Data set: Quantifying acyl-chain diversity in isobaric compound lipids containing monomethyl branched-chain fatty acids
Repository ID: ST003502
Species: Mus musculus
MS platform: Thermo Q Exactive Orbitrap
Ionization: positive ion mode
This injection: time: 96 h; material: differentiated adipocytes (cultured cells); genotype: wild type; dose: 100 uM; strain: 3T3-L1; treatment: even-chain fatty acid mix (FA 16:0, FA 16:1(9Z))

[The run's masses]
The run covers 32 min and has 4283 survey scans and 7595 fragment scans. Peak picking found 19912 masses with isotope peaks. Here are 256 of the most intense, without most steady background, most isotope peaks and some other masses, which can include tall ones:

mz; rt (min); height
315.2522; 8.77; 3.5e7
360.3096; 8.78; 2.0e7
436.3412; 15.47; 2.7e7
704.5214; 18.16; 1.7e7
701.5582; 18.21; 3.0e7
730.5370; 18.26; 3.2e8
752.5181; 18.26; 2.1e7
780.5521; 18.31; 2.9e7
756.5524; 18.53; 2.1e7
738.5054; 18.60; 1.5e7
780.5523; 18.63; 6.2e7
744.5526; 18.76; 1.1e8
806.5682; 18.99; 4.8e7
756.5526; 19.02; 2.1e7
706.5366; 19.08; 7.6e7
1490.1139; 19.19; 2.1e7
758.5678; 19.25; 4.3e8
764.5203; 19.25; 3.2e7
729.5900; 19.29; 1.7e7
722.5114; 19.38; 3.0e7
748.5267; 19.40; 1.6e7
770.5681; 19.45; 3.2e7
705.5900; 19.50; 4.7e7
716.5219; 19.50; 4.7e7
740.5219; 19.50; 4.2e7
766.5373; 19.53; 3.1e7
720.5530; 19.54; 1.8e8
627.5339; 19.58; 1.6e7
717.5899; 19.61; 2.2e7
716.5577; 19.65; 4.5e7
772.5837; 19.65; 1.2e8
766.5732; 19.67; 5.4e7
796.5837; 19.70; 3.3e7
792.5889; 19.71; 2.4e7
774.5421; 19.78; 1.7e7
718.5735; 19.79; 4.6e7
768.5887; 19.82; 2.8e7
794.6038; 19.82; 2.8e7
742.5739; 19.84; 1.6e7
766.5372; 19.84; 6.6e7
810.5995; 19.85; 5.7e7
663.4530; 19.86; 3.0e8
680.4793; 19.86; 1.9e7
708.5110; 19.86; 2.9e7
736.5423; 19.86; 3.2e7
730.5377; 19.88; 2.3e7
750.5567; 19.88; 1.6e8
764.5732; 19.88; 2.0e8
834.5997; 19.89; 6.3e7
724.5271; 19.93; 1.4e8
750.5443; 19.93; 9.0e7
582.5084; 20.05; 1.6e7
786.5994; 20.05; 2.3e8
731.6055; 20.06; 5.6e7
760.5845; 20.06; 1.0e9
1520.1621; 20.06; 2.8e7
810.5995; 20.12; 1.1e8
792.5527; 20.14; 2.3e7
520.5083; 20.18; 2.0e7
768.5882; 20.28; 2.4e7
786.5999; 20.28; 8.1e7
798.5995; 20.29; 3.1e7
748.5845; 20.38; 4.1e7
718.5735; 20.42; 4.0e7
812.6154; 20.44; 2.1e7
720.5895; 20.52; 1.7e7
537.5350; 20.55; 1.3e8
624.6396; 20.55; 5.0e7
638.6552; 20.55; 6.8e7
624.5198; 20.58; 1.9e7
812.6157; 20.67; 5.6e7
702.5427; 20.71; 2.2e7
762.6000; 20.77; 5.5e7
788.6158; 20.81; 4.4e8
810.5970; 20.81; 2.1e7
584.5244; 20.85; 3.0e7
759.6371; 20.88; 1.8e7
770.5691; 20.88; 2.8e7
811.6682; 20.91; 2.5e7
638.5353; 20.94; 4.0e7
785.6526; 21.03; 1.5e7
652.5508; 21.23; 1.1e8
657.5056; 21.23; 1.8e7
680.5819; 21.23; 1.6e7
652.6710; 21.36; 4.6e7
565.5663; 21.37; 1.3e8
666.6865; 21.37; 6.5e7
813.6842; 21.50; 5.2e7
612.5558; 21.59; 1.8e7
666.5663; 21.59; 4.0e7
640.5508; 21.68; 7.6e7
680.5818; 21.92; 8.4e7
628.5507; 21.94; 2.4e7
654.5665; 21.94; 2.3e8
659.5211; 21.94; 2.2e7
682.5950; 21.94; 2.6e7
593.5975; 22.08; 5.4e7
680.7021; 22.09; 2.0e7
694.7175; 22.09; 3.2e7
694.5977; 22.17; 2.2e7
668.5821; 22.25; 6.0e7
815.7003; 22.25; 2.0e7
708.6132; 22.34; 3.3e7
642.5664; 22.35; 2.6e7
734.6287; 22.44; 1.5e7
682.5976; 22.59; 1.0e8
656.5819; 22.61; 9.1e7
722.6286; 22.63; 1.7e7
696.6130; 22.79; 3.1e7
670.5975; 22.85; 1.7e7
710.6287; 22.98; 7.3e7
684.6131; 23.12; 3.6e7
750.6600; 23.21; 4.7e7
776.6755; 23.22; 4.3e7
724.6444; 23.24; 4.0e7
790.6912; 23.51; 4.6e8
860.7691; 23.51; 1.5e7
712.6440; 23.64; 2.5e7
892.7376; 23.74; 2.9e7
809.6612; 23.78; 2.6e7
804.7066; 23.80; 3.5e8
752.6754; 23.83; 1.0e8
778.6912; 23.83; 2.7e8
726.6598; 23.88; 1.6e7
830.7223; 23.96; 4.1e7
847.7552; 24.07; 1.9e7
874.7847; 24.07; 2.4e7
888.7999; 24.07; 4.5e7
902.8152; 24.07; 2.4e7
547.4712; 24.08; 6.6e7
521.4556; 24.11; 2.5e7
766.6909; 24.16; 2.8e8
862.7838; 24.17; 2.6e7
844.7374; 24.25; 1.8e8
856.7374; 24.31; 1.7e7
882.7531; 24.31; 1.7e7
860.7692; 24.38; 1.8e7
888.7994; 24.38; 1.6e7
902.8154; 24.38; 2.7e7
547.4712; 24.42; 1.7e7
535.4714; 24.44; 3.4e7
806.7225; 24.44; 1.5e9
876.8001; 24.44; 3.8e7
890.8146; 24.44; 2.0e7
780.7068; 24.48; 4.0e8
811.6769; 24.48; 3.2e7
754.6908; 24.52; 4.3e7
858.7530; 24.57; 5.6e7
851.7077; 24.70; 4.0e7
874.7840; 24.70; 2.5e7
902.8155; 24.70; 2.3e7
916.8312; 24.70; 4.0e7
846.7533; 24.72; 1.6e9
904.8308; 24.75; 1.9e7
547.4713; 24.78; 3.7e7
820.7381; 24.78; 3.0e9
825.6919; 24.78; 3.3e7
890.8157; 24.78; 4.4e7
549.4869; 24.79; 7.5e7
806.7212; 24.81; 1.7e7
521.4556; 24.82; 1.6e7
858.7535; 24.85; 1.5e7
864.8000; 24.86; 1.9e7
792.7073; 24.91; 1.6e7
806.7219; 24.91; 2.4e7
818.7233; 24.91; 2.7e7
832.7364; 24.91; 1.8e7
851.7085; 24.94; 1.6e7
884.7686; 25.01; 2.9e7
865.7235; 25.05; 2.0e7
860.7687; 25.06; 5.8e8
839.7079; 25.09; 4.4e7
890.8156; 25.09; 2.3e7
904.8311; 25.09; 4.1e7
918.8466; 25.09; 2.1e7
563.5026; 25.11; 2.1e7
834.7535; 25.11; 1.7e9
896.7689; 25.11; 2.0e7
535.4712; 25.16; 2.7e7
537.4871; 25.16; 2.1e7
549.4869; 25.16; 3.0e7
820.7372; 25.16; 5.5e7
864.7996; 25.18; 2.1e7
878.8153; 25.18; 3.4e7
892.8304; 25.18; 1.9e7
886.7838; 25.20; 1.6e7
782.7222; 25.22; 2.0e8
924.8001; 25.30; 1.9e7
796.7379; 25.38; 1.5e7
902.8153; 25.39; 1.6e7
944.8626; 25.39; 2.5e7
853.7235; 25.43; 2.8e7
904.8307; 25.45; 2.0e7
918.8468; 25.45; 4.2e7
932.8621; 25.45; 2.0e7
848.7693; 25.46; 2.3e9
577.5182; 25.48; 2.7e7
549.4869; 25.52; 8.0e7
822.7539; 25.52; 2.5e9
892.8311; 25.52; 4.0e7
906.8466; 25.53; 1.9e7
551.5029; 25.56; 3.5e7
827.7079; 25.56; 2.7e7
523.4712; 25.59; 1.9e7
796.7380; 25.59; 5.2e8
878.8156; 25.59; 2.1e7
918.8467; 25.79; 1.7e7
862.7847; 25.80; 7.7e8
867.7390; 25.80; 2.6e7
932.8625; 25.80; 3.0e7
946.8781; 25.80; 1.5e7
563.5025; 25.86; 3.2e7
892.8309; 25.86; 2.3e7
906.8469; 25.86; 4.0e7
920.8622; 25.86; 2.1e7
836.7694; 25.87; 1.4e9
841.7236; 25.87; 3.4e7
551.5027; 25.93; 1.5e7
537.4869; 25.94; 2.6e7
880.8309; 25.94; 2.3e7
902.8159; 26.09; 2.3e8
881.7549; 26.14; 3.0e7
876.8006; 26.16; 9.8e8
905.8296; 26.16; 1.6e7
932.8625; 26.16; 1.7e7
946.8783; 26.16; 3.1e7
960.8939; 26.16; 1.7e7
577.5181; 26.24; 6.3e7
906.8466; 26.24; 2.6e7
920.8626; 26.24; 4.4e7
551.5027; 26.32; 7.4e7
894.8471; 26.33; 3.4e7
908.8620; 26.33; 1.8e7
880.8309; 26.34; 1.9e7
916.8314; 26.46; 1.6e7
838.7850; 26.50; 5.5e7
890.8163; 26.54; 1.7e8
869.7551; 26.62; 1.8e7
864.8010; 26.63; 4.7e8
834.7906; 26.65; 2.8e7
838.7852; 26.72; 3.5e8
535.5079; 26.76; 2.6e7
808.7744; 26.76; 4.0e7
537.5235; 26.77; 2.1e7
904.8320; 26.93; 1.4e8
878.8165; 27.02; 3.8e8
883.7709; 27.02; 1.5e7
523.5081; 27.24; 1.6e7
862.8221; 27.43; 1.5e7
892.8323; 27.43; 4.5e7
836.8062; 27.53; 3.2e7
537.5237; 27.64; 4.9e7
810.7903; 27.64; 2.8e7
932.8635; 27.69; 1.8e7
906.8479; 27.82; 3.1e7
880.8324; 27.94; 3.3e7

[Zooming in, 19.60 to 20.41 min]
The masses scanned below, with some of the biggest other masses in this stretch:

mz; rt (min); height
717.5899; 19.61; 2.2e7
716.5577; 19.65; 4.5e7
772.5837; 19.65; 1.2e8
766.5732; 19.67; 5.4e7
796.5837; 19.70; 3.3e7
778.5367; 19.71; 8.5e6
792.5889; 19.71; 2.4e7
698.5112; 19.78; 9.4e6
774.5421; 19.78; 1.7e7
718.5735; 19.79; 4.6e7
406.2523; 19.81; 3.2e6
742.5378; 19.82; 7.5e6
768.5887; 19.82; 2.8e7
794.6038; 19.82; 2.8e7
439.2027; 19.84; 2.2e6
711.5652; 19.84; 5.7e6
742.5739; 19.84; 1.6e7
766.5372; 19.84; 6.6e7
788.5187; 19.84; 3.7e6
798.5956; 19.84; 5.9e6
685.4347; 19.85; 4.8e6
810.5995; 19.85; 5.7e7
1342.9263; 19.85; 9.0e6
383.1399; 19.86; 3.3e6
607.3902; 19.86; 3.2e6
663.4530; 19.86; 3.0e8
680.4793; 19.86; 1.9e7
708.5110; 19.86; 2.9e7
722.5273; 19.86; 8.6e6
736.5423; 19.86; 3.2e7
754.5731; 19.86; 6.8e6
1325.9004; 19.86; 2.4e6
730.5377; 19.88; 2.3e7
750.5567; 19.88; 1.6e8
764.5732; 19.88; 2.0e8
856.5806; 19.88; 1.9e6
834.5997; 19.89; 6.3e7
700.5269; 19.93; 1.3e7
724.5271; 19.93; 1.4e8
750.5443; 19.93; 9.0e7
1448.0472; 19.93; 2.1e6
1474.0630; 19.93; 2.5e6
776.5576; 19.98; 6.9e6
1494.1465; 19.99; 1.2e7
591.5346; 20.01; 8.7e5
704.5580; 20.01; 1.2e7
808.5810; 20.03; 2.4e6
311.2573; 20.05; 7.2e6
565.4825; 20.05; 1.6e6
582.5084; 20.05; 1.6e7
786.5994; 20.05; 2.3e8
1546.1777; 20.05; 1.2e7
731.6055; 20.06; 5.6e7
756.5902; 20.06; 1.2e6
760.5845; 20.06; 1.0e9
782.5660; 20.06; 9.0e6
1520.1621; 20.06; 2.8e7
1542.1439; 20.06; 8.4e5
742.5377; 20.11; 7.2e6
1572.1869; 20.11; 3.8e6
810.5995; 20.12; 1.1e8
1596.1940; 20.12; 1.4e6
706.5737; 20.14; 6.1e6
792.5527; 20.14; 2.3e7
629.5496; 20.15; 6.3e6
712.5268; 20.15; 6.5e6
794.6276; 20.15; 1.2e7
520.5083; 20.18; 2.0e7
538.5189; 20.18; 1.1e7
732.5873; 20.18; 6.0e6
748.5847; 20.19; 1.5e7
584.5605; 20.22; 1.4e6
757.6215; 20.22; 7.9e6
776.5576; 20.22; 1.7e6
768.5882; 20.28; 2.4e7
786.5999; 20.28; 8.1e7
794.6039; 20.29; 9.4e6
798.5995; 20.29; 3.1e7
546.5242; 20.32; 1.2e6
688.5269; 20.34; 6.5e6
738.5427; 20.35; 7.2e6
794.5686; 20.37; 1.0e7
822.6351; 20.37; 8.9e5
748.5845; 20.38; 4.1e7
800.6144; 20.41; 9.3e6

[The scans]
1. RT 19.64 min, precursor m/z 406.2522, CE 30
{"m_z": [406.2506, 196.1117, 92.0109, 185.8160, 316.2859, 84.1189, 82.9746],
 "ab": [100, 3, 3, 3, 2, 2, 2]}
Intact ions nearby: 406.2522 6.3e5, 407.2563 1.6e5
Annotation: Ion formula probably C30H32N+. A better scan would help confirm this.

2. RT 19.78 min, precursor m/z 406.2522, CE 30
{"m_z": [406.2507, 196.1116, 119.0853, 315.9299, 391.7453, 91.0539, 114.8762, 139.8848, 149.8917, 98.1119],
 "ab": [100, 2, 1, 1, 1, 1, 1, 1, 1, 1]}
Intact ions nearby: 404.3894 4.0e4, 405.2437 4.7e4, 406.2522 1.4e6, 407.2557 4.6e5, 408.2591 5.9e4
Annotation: Likely diAMS, CC(C)(c1ccccc1)c1ccc(Nc2ccc(C(C)(C)c3ccccc3)cc2)cc1 (C30H31N, [M+H]+).
Candidates for C30H31N [M+H]+, with the chance of each:
diAMS, CC(C)(c1ccccc1)c1ccc(Nc2ccc(C(C)(C)c3ccccc3)cc2)cc1 0.82
CC(C)(c1ccccc1)c1ccc(Nc2cccc(C(C)(C)c3ccccc3)c2)cc1 0.07
other 0.11
Annotated peaks:
m/z 406.2507 C30H32N+ (precursor)
m/z 196.1116 C14H14N+
m/z 119.0853 C9H11+
m/z 91.0539 C7H7+

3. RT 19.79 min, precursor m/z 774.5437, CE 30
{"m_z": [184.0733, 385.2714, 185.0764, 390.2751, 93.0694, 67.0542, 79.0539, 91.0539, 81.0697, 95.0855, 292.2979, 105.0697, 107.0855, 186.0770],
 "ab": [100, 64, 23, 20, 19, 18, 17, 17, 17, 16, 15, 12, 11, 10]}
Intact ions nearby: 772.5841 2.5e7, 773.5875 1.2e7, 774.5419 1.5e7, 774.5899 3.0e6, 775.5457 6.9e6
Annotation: Ion formula C45H77NO7P+; adduct and structure open.
Annotated peaks:
m/z 390.2751 C20H41NO4P+
m/z 184.0733 C5H15NO4P+
m/z 107.0855 C8H11+
m/z 105.0697 C8H9+
m/z 95.0855 C7H11+
m/z 93.0694 C7H9+
m/z 91.0539 C7H7+
m/z 81.0697 C6H9+
m/z 79.0539 C6H7+
m/z 67.0542 C5H7+

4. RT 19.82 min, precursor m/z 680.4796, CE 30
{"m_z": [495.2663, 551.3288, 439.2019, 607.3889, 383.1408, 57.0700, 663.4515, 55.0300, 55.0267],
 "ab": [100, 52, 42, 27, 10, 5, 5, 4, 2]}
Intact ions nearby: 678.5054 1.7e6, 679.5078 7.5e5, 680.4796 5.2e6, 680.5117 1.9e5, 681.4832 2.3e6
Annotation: Ion formula C42H67NO4P+; adduct and structure open.
Annotated peaks:
m/z 663.4515 C42H64O4P+ loss of NH3
m/z 607.3889 C38H56O4P+ loss of C4H11N
m/z 551.3288 C34H48O4P+
m/z 439.2019 C26H32O4P+
m/z 383.1408 C22H24O4P+
m/z 57.0700 C4H9+

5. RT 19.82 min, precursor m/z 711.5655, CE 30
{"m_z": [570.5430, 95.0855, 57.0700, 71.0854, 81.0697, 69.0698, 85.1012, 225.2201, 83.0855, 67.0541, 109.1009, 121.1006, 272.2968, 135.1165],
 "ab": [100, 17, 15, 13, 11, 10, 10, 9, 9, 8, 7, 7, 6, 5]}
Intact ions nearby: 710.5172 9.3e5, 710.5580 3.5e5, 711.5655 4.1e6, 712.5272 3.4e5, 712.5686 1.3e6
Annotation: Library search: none. Formula candidates: C44H75N2O5+, score 0.10. Small ions: 135.1165 C10H15+, 121.1006 C9H13+, 109.1009 C8H13+, 95.0855 C7H11+, 85.1012 C6H13+, 83.0855 C6H11+, 81.0697 C6H9+, 71.0854 C5H11+, 69.0698 C5H9+, 67.0541 C5H7+, 57.0700 C4H9+.

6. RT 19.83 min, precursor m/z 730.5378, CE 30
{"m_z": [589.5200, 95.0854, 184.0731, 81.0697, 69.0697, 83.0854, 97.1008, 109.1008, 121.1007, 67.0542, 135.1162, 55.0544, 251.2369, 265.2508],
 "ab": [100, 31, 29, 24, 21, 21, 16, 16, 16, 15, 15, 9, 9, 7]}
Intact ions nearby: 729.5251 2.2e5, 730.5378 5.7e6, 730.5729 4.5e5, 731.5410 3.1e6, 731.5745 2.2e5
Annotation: Ion formula C40H77NO8P+; adduct and structure open.
Annotated peaks:
m/z 251.2369 C17H31O+
m/z 184.0731 C5H15NO4P+
m/z 135.1162 C10H15+
m/z 121.1007 C9H13+
m/z 109.1008 C8H13+
m/z 97.1008 C7H13+
m/z 95.0854 C7H11+
m/z 83.0854 C6H11+
m/z 81.0697 C6H9+
m/z 69.0697 C5H9+
m/z 67.0542 C5H7+
m/z 55.0544 C4H7+

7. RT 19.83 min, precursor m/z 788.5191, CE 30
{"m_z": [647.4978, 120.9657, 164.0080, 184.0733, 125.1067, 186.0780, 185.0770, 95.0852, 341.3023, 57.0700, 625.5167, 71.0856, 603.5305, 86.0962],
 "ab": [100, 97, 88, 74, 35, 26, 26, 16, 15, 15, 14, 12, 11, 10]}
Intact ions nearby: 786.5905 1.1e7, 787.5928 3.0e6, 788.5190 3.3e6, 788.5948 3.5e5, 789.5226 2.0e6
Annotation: Ion formula C43H76NNaO8P+; adduct and structure open. Another ion of the same compound would help confirm this.
Annotated peaks:
m/z 603.5305 C37H72NaO4+
m/z 164.0080 C2H8NNaO4P+
m/z 95.0852 C7H11+
m/z 86.0962 C5H12N+
m/z 71.0856 C5H11+
m/z 57.0700 C4H9+

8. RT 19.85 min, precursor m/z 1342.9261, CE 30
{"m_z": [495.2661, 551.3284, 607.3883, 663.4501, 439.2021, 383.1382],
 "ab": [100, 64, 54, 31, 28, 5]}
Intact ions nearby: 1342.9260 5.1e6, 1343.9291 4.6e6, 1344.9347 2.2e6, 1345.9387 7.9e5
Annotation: Elutes with scan 4, and together they fit one molecule, C42H63O4P, as [M+NH4]+ there and [2M+NH4]+ here. That would make the ion C84H130NO8P2+.

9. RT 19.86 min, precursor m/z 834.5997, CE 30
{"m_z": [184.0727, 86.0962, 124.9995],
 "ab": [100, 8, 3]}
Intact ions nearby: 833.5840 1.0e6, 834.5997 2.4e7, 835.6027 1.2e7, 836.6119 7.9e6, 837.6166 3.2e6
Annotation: Lipid PC 40:6 (C48H84NO8P, [M+H]+); chains and positions are not fixed.
Annotated peaks:
m/z 184.0727 C5H15NO4P+
m/z 86.0962 C5H12N+

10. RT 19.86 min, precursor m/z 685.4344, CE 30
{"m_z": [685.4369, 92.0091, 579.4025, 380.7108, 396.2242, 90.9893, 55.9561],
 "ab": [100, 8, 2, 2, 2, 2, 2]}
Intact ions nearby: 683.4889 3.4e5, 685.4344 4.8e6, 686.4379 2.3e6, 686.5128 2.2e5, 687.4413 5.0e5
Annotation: Comes out with scan 4, and the two masses fit one molecule, C42H63O4P, as [M+NH4]+ there and [M+Na]+ here. So this ion is probably C42H63NaO4P+.

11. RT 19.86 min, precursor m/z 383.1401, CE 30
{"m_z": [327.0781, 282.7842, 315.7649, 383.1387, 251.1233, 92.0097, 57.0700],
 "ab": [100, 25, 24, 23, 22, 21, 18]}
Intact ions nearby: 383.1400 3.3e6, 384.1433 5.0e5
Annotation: Ion formula probably C22H24O4P+.
Annotated peaks:
m/z 383.1387 C22H24O4P+ (precursor)
m/z 327.0781 C18H16O4P+ loss of C4H8
m/z 57.0700 C4H9+

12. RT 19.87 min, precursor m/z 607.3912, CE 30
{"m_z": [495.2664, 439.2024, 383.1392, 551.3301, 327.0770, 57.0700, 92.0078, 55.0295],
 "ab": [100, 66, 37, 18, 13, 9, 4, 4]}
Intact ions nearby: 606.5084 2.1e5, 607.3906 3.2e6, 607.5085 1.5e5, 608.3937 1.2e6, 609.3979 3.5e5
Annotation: Appears at about the same time as scan 4, whose fragments include this mass, so it may be a piece broken off in the ion source. Without that clue: Likely formula C38H55O4P ([M+H]+, ion C38H56O4P+).

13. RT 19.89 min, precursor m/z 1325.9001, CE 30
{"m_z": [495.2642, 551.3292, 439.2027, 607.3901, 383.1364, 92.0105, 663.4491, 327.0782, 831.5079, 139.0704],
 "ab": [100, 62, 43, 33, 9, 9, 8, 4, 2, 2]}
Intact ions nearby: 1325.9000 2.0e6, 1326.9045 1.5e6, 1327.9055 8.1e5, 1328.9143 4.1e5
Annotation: Elutes with scan 4, and together they fit one molecule, C42H63O4P, as [M+NH4]+ there and [2M+H]+ here. Likely Tris(2,4-di-tert-butylphenyl)phosphate, CC(C)(C)c1ccc(OP(=O)(Oc2ccc(C(C)(C)C)cc2C(C)(C)C)Oc2ccc(C(C)(C)C)cc2C(C)(C)C)c(C(C)(C)C)c1 (C42H63O4P, [2M+H]+). Another ion of the same compound would help confirm this.
Annotated peaks:
m/z 495.2642 C30H40O4P+
m/z 439.2027 C26H32O4P+
m/z 383.1364 C15H29O7P2+

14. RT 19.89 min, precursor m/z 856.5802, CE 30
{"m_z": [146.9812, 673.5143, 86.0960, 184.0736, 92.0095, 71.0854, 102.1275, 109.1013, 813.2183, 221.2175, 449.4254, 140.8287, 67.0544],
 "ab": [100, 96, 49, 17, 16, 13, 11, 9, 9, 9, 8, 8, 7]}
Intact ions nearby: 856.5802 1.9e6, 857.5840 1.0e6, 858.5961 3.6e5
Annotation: Elutes with scan 9, and the two masses fit one molecule, C48H84NO8P, as [M+H]+ there and [M+Na]+ here. The ion is then C48H84NNaO8P+.
Annotated peaks:
m/z 146.9812 C2H5NaO4P+
m/z 109.1013 C8H13+
m/z 102.1275 C6H16N+
m/z 92.0095 C3H3NNaO+
m/z 86.0960 C5H12N+
m/z 71.0854 C5H11+
m/z 67.0544 C5H7+

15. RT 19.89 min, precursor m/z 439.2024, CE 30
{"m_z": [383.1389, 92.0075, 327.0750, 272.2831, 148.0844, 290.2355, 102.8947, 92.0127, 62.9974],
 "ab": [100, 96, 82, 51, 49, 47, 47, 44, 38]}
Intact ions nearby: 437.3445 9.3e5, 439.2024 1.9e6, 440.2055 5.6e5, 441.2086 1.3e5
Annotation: Comes out with scan 4, whose fragments include this mass, so it may be a piece formed before the scan. Without that clue: Ion formula probably C26H32O4P+. Possibly formed in the source. Some main peaks are unassigned, so the spectrum may be mixed.

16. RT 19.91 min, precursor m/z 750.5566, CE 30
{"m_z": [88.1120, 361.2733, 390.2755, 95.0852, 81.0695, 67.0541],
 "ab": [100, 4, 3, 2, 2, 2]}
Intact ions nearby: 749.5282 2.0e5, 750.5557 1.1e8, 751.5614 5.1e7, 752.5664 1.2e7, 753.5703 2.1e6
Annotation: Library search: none. Formula candidates: C49H72N3O3+, score 0.30. Small ions: 88.1120 C5H14N+.

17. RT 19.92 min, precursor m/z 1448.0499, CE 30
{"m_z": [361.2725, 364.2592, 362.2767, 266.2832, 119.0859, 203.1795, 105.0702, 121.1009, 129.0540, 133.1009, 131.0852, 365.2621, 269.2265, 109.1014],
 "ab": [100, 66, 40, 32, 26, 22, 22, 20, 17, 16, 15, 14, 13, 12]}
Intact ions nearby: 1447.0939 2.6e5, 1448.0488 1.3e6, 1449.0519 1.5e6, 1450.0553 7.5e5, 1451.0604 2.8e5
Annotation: Likely the lipid PE O-36:5 (C41H74NO7P, [2M+H]+). Another ion of the same compound would help confirm this.
Annotated peaks:
m/z 364.2592 C18H39NO4P+
m/z 361.2725 C23H37O3+
m/z 266.2832 C18H36N+
m/z 203.1795 C15H23+
m/z 133.1009 C10H13+
m/z 131.0852 C10H11+
m/z 129.0540 C6H9O3+
m/z 121.1009 C9H13+
m/z 119.0859 C9H11+
m/z 109.1014 C8H13+
m/z 105.0702 C8H9+

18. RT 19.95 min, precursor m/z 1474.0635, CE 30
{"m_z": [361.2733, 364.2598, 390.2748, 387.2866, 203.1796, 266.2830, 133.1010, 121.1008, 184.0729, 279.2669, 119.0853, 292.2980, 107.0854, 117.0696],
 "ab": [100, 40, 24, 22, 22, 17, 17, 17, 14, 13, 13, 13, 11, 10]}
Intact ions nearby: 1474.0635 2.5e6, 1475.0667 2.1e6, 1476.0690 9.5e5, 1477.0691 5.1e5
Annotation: Tentatively the lipid PE O-36:4 (C41H76NO7P, [2M+Na]+). Another ion of the same compound would help confirm this.
Annotated peaks:
m/z 387.2866 C23H40NaO3+
m/z 292.2980 C20H38N+
m/z 279.2669 C19H35O+
m/z 266.2830 C18H36N+
m/z 203.1796 C15H23+
m/z 133.1010 C10H13+
m/z 121.1008 C9H13+
m/z 119.0853 C9H11+
m/z 117.0696 C9H9+
m/z 107.0854 C8H11+

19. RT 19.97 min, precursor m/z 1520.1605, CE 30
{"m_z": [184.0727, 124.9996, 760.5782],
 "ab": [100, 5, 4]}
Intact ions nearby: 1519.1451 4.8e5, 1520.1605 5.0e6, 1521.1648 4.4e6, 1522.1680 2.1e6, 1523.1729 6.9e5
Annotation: Likely the lipid PC 34:1 (C42H82NO8P, [2M+H]+). Another ion of the same compound would help confirm this.
Annotated peaks:
m/z 184.0727 C5H15NO4P+
m/z 124.9996 C2H6O4P+

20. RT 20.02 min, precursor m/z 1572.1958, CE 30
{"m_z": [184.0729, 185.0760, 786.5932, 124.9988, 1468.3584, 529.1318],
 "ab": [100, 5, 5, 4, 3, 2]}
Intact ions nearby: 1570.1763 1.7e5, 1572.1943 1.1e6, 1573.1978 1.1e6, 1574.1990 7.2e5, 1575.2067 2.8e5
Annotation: Tentatively the lipid PC 36:2 (C44H84NO8P, [2M+H]+). Another ion of the same compound would help confirm this.
Annotated peaks:
m/z 184.0729 C5H15NO4P+
m/z 124.9988 C2H6O4P+

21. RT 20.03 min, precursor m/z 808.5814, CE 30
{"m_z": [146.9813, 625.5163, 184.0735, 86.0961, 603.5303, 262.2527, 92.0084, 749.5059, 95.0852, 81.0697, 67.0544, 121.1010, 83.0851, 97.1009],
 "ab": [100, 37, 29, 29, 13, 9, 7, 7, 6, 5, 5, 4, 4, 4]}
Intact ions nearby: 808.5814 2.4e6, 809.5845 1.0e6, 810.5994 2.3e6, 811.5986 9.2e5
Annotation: Likely formula C44H84NO8P ([M+Na]+, ion C44H84NNaO8P+).
Annotated peaks:
m/z 749.5059 C41H75NaO8P+ loss of C3H9N
m/z 603.5303 C37H72NaO4+
m/z 262.2527 C18H32N+
m/z 146.9813 C2H5NaO4P+
m/z 95.0852 C7H11+
m/z 86.0961 C5H12N+
m/z 81.0697 C6H9+
m/z 67.0544 C5H7+

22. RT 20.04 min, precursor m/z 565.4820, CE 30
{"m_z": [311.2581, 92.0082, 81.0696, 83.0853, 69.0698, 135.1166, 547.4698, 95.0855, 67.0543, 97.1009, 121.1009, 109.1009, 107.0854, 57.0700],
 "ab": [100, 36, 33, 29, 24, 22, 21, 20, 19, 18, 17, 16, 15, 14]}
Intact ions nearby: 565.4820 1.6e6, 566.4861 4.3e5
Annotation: Likely formula C35H64O5 ([M+H]+, ion C35H65O5+). Class: Glycerolipids.
Annotated peaks:
m/z 547.4698 C35H63O4+ loss of H2O
m/z 311.2581 C19H35O3+
m/z 135.1166 C10H15+
m/z 121.1009 C9H13+
m/z 109.1009 C8H13+
m/z 107.0854 C8H11+
m/z 97.1009 C7H13+
m/z 95.0855 C7H11+
m/z 83.0853 C6H11+
m/z 81.0696 C6H9+
m/z 69.0698 C5H9+
m/z 67.0543 C5H7+
m/z 57.0700 C4H9+

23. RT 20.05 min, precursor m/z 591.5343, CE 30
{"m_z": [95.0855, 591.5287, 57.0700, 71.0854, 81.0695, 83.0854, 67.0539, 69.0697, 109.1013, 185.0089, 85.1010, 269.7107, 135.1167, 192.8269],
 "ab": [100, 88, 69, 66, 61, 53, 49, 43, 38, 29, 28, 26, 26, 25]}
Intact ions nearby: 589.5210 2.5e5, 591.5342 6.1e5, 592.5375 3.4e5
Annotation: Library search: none. Formula candidates: C38H71O4+, score 0.86. If C38H71O4+: assigned ions: 135.1167 C10H15+, 109.1013 C8H13+, 95.0855 C7H11+, 85.1010 C6H13+, 83.0854 C6H11+, 81.0695 C6H9+, 71.0854 C5H11+, 69.0697 C5H9+, 67.0539 C5H7+, 57.0700 C4H9+.

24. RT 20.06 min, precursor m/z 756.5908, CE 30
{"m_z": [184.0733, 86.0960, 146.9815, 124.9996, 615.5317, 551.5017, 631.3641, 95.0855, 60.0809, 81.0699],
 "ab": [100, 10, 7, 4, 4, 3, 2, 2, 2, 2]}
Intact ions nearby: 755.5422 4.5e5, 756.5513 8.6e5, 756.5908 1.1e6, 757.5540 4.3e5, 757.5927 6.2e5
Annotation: Ion formula probably C43H83NO7P+.
Annotated peaks:
m/z 615.5317 C40H71O4+
m/z 184.0733 C5H15NO4P+
m/z 124.9996 C2H6O4P+
m/z 86.0960 C5H12N+

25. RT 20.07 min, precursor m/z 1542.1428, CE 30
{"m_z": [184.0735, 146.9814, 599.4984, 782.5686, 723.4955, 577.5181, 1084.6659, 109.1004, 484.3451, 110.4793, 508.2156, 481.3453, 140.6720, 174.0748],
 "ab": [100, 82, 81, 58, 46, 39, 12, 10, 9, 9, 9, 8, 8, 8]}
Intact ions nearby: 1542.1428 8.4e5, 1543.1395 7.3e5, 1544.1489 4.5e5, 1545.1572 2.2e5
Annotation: Elutes with scan 19, and together they fit one molecule, C42H82NO8P, as [2M+H]+ there and [2M+Na]+ here. That would make the ion C84H164N2NaO16P2+.

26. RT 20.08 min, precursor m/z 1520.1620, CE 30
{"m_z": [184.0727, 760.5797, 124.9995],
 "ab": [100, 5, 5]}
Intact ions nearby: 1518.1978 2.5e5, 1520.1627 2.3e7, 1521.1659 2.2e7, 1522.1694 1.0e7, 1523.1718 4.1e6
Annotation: Likely the lipid PC 34:1 (C42H82NO8P, [2M+H]+). Another ion of the same compound would help confirm this.
Annotated peaks:
m/z 184.0727 C5H15NO4P+
m/z 124.9995 C2H6O4P+

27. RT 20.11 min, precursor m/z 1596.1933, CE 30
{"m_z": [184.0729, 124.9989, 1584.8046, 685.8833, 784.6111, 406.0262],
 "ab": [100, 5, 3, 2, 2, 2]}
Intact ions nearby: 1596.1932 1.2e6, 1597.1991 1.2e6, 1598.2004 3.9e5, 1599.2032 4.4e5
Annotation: Ion formula probably C90H169N2O16P2+.
Annotated peaks:
m/z 184.0729 C5H15NO4P+
m/z 124.9989 C2H6O4P+

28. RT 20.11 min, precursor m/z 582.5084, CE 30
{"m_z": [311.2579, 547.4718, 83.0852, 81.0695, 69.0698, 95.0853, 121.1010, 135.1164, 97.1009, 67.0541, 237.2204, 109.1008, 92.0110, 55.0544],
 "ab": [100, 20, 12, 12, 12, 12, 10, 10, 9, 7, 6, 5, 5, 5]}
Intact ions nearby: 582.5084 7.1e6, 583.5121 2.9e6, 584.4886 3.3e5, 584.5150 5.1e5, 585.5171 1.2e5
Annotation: Appears at about the same time as scan 22, and together they fit one molecule, C35H64O5, as [M+H]+ there and [M+NH4]+ here. Fragments are those of a diacylglycerol. Mass fits DG 16:1_16:1, C35H64O5, as [M+NH4]+.
Annotated peaks:
m/z 547.4718 C35H63O4+ loss of H2O + NH3
m/z 311.2579 C19H35O3+
m/z 237.2204 C16H29O+
m/z 135.1164 C10H15+
m/z 121.1010 C9H13+
m/z 109.1008 C8H13+
m/z 97.1009 C7H13+
m/z 95.0853 C7H11+
m/z 83.0852 C6H11+
m/z 81.0695 C6H9+
m/z 69.0698 C5H9+
m/z 67.0541 C5H7+
m/z 55.0544 C4H7+

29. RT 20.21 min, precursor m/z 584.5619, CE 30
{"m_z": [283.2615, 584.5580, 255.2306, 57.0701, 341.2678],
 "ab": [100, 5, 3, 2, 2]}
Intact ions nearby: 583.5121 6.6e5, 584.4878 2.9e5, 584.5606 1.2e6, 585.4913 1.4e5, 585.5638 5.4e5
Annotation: Ion formula probably C36H74NO4+. A better scan would help confirm this.
Annotated peaks:
m/z 584.5580 C36H74NO4+ (precursor)
m/z 283.2615 C18H35O2+

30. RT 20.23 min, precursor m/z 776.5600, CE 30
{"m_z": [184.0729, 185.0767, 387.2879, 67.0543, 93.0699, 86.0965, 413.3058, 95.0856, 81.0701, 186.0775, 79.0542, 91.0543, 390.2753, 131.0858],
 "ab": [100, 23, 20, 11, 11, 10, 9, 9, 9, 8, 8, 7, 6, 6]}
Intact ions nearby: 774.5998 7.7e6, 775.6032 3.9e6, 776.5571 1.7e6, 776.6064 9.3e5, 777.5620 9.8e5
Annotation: Ion formula C45H79NO7P+; adduct and structure open. Class: Glycerophospholipids.
Annotated peaks:
m/z 390.2753 C20H41NO4P+
m/z 387.2879 C25H39O3+
m/z 184.0729 C5H15NO4P+
m/z 131.0858 C10H11+
m/z 95.0856 C7H11+
m/z 93.0699 C7H9+
m/z 91.0543 C7H7+
m/z 86.0965 C5H12N+
m/z 81.0701 C6H9+
m/z 79.0542 C6H7+
m/z 67.0543 C5H7+

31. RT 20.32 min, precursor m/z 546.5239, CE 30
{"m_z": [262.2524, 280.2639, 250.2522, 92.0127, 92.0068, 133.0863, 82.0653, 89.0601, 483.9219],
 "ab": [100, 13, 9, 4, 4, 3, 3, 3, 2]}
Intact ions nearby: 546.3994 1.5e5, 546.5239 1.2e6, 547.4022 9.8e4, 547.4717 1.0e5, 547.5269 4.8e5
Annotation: Tentatively the lipid Cer 36:2;O2 (C36H69NO3, [M+H-H2O]+).
Annotated peaks:
m/z 262.2524 C18H32N+
m/z 250.2522 C17H32N+

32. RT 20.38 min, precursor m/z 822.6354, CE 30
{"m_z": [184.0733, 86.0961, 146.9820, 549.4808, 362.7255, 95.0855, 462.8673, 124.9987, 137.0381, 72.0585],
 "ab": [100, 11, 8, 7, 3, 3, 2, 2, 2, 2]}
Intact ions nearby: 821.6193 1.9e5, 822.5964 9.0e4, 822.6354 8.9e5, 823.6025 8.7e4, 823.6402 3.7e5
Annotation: Likely the lipid PC O-40:5 (C48H88NO7P, [M+H]+).
Annotated peaks:
m/z 184.0733 C5H15NO4P+
m/z 86.0961 C5H12N+

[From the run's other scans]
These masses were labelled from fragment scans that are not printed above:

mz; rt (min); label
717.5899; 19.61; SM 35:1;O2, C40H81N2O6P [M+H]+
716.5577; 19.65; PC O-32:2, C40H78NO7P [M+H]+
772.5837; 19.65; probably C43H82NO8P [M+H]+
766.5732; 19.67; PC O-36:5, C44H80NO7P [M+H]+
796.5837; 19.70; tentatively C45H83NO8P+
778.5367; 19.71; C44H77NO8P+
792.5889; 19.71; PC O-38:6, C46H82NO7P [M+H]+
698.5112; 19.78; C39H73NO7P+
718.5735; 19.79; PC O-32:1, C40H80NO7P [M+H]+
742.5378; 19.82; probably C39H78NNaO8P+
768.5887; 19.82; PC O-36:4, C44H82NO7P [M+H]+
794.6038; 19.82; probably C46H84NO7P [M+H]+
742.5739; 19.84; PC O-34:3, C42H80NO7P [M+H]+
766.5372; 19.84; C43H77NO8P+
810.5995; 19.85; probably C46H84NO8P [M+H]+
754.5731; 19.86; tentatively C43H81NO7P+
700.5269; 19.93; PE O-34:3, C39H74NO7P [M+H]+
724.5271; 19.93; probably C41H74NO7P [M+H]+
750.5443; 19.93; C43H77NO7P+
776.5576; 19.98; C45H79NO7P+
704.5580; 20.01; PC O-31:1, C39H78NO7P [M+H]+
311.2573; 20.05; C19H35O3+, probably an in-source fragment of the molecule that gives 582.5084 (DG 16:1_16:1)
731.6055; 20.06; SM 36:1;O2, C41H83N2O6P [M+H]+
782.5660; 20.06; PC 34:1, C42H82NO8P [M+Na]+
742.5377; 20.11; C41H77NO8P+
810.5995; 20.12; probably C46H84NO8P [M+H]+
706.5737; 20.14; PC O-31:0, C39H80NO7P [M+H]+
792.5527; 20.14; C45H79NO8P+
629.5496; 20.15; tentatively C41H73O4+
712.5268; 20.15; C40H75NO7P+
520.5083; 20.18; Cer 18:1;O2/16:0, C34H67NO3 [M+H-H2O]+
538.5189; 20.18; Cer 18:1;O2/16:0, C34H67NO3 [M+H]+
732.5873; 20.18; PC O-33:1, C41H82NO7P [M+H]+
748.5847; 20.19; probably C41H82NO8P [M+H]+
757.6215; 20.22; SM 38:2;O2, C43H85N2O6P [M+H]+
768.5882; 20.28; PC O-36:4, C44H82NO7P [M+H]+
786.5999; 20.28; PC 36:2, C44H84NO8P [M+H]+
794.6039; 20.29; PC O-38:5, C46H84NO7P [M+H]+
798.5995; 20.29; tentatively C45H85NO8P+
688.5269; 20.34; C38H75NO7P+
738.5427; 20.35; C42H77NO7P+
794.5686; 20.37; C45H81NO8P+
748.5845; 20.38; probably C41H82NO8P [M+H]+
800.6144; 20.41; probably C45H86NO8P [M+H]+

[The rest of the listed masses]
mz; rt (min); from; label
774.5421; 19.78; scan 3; C45H77NO7P+
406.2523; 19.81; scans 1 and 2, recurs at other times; likely diAMS, C30H31N [M+H]+, usually a lab contaminant (perhaps background, or a peak's tail)
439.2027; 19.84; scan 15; tentatively C26H32O4P+ (the spectrum may be mixed)
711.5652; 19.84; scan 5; unassigned
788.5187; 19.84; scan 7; probably C43H76NNaO8P+
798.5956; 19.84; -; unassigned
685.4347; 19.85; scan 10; probably C42H63NaO4P+
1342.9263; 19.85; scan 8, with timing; probably [2M+NH4]+ of the molecule that gives 1325.9004 (likely Tris(2,4-di-tert-butylphenyl)phosphate), usually a lab contaminant
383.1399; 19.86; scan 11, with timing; C22H24O4P+, probably an in-source fragment of the molecule that gives 607.3902 (C38H55O4P)
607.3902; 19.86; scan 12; probably C38H55O4P [M+H]+
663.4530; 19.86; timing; probably [M+H]+ of the molecule that gives 1325.9004 (likely Tris(2,4-di-tert-butylphenyl)phosphate), usually a lab contaminant
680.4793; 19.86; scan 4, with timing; probably [M+NH4]+ of the molecule that gives 1325.9004 (likely Tris(2,4-di-tert-butylphenyl)phosphate), usually a lab contaminant
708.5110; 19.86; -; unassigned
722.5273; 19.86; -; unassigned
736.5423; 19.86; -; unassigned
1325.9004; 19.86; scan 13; likely Tris(2,4-di-tert-butylphenyl)phosphate, C42H63O4P [2M+H]+, usually a lab contaminant
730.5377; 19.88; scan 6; C40H77NO8P+
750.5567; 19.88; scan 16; unassigned
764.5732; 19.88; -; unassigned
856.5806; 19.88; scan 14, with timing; probably [M+Na]+ of the molecule that gives 834.5997 (PC 40:6)
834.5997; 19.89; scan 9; PC 40:6, C48H84NO8P [M+H]+
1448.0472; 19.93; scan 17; likely PE O-36:5, C41H74NO7P [2M+H]+
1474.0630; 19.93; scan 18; tentatively PE O-36:4, C41H76NO7P [2M+Na]+
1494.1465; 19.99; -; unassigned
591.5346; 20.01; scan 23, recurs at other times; unassigned (perhaps background, or a peak's tail)
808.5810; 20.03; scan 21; probably C44H84NO8P [M+Na]+
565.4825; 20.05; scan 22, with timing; probably [M+H]+ of the molecule that gives 582.5084 (DG 16:1_16:1)
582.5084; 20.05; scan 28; DG 16:1_16:1, C35H64O5 [M+NH4]+
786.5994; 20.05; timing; probably [M+H]+ of the molecule that gives 808.5810 (C44H84NO8P)
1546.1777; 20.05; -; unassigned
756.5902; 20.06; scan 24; tentatively C43H83NO7P+
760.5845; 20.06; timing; probably [M+H]+ of the molecule that gives 782.5660 (PC 34:1)
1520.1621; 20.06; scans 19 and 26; likely PC 34:1, C42H82NO8P [2M+H]+
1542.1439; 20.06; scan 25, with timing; probably [2M+Na]+ of the molecule that gives 782.5660 (PC 34:1)
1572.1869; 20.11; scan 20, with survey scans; probably an isotope peak of 1570.1779, and not the ion that its scan alone suggests
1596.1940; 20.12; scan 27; tentatively C90H169N2O16P2+
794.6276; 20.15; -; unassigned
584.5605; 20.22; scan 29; tentatively C36H74NO4+
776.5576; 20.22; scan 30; C45H79NO7P+
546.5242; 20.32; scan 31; tentatively Cer 36:2;O2, C36H69NO3 [M+H-H2O]+
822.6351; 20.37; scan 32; likely PC O-40:5, C48H88NO7P [M+H]+

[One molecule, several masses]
- At 19.86 min, 4 masses probably come from one molecule, likely Tris(2,4-di-tert-butylphenyl)phosphate (C42H63O4P), usually a lab contaminant: 1325.9004 [2M+H]+, 663.4530 [M+H]+, 680.4793 [M+NH4]+ and 1342.9263 [2M+NH4]+.
- At 19.86 min, 2 masses probably come from one molecule, C38H55O4P: 607.3902 [M+H]+ and 383.1399 fragment.
- At 19.89 min, 2 masses probably come from one molecule, PC 40:6 (C48H84NO8P): 834.5997 [M+H]+ and 856.5806 [M+Na]+.
- At 20.03 min, 2 masses probably come from one molecule, C44H84NO8P: 808.5810 [M+Na]+ and 786.5994 [M+H]+.
- At 20.05 min, 3 masses probably come from one molecule, DG 16:1_16:1 (C35H64O5): 582.5084 [M+NH4]+, 565.4825 [M+H]+ and 311.2573 fragment.
- At 20.06 min, 3 masses probably come from one molecule, PC 34:1 (C42H82NO8P): 782.5660 [M+Na]+, 760.5845 [M+H]+ and 1542.1439 [2M+Na]+.